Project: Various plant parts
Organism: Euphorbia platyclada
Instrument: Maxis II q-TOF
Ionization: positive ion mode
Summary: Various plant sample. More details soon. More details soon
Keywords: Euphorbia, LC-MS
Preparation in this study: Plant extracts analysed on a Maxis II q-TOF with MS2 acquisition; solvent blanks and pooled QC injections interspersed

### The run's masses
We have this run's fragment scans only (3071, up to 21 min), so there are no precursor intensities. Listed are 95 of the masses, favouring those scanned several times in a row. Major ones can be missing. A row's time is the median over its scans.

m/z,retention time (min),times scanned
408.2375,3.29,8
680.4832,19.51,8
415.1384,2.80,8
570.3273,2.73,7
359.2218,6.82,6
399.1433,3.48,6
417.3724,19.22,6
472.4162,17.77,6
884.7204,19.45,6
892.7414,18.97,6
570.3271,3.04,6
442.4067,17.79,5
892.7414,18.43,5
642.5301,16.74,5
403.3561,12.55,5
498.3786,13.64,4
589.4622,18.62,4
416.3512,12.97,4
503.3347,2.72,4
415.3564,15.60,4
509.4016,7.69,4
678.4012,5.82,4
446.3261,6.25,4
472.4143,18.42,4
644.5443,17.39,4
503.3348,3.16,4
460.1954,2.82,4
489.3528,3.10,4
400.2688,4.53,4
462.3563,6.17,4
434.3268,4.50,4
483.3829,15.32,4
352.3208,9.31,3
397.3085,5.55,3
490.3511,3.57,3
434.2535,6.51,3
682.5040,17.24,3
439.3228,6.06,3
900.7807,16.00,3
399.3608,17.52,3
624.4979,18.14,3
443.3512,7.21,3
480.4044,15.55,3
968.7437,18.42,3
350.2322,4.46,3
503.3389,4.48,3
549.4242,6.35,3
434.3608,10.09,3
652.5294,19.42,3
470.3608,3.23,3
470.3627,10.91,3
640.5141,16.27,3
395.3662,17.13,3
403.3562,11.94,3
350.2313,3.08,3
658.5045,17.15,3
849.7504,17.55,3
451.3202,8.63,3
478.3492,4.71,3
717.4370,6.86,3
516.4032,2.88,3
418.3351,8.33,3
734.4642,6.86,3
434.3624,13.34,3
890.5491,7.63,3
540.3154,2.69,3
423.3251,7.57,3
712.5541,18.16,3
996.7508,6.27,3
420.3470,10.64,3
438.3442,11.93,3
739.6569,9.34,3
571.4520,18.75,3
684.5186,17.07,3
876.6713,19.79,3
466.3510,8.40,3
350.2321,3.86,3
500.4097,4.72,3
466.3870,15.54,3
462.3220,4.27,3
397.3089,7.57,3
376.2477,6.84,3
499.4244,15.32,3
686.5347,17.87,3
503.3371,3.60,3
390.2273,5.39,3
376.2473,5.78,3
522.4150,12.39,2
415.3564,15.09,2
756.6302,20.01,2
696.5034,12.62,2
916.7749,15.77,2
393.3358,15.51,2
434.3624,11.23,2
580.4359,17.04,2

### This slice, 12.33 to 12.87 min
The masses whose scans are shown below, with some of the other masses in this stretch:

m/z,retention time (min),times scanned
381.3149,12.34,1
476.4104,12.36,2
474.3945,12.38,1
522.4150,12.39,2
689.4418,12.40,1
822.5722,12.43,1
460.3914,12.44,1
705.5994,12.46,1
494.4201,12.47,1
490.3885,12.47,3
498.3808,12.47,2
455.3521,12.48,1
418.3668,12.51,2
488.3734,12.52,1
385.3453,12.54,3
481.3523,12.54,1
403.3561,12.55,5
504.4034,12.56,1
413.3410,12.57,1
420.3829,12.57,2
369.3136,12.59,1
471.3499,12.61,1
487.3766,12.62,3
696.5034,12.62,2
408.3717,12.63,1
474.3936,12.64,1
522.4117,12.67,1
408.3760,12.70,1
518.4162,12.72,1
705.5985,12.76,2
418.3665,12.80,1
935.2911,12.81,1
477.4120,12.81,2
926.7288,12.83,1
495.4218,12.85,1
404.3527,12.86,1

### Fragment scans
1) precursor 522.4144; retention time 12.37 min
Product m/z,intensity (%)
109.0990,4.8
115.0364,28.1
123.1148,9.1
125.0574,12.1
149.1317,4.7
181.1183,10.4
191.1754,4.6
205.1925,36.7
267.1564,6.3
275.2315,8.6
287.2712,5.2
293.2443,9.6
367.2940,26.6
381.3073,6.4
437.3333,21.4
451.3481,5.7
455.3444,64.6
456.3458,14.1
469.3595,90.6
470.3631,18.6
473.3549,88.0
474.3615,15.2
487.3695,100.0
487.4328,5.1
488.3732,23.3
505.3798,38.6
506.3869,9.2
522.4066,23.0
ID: Ion formula C31H56NO5+; adduct and structure open. Another ion of the same compound would help confirm this.

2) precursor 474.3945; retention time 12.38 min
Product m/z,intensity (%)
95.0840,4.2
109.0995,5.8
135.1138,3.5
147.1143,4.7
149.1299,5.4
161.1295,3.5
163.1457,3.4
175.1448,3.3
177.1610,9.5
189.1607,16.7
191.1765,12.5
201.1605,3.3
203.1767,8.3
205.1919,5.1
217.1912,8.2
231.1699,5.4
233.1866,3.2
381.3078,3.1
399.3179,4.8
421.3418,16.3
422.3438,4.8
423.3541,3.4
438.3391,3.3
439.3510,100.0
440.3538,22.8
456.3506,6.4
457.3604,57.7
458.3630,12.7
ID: Ion formula C30H52NO3+; adduct and structure open. A better scan would help confirm this.

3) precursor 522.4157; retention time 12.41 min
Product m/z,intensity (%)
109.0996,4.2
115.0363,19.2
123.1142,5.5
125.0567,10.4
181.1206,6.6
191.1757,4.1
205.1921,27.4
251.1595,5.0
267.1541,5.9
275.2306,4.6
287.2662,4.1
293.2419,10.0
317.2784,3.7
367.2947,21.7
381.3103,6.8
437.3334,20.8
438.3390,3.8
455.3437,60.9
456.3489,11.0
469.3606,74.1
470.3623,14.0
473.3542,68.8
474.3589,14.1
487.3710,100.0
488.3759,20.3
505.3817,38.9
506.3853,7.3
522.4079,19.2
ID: Tentative composition C31H56NO5+. Another ion of the same compound would help confirm this.

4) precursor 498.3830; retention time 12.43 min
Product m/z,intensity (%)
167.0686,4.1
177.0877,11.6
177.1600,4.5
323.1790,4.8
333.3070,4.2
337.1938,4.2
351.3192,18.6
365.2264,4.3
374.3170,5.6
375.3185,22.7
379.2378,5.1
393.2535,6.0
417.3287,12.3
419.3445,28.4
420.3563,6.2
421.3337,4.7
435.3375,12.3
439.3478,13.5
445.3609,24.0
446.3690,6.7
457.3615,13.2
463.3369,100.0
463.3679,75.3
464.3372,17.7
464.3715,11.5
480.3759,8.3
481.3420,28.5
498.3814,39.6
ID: Tentative composition C28H52NO6+. A better scan would help confirm this.
Fragment ions:
  167.0686 C9H11O3+
  421.3337 C26H45O4+ (C2H7NO2 lost)
  463.3369 C28H47O5+ (H2O + NH3 lost)
  464.3372 C27H46NO5+
  498.3814 precursor

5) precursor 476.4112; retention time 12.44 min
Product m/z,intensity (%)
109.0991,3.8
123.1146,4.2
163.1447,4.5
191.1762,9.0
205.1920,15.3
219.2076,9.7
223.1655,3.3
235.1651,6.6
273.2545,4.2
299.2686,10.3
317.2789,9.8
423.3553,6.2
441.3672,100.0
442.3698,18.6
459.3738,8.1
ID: C30H54NO3+; most likely C30H50O3 as [M+NH4]+. No structure assigned. A better scan would help confirm this.
Fragment ions:
  273.2545 C20H33+
  441.3672 C30H49O2+ (H2O + NH3 lost)

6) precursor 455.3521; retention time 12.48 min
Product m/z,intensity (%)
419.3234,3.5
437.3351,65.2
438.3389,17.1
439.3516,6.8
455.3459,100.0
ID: Ion formula C30H47O3+; adduct and structure open. A better scan would help confirm this.

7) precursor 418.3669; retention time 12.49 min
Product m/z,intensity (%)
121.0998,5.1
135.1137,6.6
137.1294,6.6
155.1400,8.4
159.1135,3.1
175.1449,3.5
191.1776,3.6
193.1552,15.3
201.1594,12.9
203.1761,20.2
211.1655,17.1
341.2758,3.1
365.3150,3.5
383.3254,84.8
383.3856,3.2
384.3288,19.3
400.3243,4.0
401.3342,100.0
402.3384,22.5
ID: Tentative composition C27H48NO2+. Another ion of the same compound would help confirm this.

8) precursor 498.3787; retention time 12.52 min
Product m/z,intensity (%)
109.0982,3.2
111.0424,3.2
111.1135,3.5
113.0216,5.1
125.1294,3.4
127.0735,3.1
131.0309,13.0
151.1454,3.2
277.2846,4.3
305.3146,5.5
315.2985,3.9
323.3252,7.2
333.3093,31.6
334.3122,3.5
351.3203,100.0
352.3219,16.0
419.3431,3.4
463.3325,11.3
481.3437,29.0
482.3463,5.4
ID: Tentative composition C28H52NO6+. A better scan would help confirm this. Much of the strong signal is not assigned to this ion.

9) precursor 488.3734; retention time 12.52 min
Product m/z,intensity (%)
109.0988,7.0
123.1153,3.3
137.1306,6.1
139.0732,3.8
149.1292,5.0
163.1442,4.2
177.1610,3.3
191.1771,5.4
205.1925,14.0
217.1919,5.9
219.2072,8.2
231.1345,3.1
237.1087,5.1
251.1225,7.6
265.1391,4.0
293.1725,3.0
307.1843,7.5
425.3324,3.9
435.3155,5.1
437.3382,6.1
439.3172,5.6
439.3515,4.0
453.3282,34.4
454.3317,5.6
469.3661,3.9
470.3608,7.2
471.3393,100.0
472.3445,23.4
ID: Ion formula C30H50NO4+; adduct and structure open. A better scan would help confirm this. Much of the strong signal is not assigned to this ion.

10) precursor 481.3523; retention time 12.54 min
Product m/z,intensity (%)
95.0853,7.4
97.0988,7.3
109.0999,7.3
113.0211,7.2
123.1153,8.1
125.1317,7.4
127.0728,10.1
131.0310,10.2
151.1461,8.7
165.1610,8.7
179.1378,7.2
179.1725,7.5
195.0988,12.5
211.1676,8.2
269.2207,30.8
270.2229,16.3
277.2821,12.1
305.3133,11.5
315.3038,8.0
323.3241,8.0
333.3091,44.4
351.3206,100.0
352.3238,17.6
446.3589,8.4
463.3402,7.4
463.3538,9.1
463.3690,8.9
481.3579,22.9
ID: Tentative composition C28H49O6+. Another ion of the same compound would help confirm this. Much of the strong signal is not assigned to this ion.

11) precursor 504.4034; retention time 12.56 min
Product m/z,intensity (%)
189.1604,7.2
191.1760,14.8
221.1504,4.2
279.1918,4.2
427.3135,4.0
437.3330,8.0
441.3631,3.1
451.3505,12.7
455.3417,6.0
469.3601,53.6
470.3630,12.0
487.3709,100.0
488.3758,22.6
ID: C31H54NO4+; most likely C31H50O4 as [M+NH4]+. No structure assigned.

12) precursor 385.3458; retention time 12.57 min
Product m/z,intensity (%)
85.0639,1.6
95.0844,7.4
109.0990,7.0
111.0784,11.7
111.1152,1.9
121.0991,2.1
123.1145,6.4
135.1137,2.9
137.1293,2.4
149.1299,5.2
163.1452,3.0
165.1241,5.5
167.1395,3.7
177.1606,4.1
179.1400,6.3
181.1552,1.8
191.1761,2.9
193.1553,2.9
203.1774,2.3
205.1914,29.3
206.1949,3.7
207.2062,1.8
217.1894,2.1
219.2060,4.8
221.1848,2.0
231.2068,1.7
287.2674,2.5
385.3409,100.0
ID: Ion formula C27H45O+; adduct and structure open. A better scan would help confirm this.

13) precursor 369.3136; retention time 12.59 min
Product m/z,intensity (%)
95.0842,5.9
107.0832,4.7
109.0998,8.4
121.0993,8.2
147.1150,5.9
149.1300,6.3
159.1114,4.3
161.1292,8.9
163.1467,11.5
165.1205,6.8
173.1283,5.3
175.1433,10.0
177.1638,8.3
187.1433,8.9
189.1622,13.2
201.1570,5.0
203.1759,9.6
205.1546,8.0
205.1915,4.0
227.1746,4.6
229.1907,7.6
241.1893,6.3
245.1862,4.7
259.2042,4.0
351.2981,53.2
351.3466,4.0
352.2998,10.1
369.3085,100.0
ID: Candidate ion formulas, none certain: C21H41N2O3+, score 0.14. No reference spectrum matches.

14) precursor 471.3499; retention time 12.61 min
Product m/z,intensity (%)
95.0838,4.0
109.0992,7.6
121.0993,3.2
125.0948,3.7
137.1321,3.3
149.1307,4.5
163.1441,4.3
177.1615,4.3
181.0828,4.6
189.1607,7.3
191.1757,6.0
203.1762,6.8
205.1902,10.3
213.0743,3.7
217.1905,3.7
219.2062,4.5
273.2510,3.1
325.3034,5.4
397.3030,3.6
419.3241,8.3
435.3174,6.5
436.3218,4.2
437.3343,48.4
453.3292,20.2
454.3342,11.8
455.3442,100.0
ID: Tentative composition C30H47O4+. Another ion of the same compound would help confirm this. Much of the strong signal is not assigned to this ion.

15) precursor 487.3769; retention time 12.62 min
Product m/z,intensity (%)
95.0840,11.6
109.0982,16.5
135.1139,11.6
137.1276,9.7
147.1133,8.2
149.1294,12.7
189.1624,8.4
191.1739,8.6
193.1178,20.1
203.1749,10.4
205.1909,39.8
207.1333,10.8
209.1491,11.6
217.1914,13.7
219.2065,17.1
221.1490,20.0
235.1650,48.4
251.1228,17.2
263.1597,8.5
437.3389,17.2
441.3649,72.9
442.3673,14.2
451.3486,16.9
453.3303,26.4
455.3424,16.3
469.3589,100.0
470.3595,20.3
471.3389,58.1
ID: Candidate ion formulas, none certain: C26H51N2O6+, score 0.10. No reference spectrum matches.

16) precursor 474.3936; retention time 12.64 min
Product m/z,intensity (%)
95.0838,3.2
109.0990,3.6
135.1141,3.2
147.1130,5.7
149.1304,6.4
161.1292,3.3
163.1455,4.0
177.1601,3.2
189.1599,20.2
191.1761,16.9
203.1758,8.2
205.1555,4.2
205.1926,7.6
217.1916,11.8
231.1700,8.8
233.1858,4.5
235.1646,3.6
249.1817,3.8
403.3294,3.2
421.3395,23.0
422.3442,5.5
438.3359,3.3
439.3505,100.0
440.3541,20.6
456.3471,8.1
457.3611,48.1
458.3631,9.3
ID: Tentative composition C30H52NO3+. Another ion of the same compound would help confirm this.

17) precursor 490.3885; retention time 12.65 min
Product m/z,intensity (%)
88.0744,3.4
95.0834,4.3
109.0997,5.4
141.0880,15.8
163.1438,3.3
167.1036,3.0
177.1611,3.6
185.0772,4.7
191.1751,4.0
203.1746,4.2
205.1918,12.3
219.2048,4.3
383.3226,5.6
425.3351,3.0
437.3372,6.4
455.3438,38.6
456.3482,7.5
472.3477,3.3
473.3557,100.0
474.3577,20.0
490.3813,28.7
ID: Ion formula C30H52NO4+; adduct and structure open. A better scan would help confirm this.

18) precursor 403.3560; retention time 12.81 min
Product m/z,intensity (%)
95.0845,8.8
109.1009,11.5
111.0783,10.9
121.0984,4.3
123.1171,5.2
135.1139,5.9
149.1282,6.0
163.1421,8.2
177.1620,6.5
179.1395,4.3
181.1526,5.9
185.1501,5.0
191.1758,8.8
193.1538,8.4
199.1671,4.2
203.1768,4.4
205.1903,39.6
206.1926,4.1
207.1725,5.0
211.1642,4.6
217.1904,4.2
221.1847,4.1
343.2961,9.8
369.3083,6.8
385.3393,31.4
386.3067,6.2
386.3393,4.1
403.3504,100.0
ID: Small ions: 163.1421 C7H19N2O2+, 123.1171 C9H15+. No confident formula. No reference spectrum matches.

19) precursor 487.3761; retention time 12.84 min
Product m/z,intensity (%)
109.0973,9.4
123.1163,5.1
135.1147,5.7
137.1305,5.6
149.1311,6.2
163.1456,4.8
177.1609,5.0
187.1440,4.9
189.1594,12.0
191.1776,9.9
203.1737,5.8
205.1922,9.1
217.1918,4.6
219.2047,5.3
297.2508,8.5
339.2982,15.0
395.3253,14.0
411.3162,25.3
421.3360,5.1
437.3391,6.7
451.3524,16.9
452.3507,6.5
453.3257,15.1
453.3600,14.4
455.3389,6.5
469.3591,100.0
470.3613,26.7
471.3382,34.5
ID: Tentative composition C31H51O4+. A better scan would help confirm this.

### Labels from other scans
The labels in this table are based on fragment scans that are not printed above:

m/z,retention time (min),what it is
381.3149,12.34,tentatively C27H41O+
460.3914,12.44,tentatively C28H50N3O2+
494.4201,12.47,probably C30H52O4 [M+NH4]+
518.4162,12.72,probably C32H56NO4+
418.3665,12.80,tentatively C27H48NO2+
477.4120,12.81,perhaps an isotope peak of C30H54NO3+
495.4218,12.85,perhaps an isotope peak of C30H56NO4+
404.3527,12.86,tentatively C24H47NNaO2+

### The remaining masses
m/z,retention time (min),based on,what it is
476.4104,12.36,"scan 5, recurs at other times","probably C30H50O3 [M+NH4]+ (perhaps background, or a peak's tail)"
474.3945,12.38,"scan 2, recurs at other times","probably C30H52NO3+ (perhaps background, or a peak's tail)"
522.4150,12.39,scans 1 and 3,probably C31H56NO5+
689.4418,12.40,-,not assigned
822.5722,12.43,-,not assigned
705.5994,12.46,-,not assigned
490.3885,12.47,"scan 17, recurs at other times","probably C30H52NO4+ (perhaps background, or a peak's tail)"
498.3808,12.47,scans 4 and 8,tentatively C28H52NO6+
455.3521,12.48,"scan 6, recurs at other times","probably C30H47O3+ (perhaps background, or a peak's tail)"
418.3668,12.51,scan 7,tentatively C27H48NO2+
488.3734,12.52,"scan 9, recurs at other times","probably C30H50NO4+ (the spectrum may be mixed) (perhaps background, or a peak's tail)"
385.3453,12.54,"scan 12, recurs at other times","probably C27H45O+ (perhaps background, or a peak's tail)"
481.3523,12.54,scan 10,tentatively C28H49O6+ (the spectrum may be mixed)
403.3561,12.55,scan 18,not assigned
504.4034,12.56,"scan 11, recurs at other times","probably C31H50O4 [M+NH4]+ (perhaps background, or a peak's tail)"
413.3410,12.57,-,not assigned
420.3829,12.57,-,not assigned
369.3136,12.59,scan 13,not assigned
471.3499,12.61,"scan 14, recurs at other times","tentatively C30H47O4+ (the spectrum may be mixed) (perhaps background, or a peak's tail)"
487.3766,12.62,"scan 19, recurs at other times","tentatively C31H51O4+ (perhaps background, or a peak's tail)"
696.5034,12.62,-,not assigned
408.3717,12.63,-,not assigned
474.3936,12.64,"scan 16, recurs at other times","tentatively C30H52NO3+ (perhaps background, or a peak's tail)"
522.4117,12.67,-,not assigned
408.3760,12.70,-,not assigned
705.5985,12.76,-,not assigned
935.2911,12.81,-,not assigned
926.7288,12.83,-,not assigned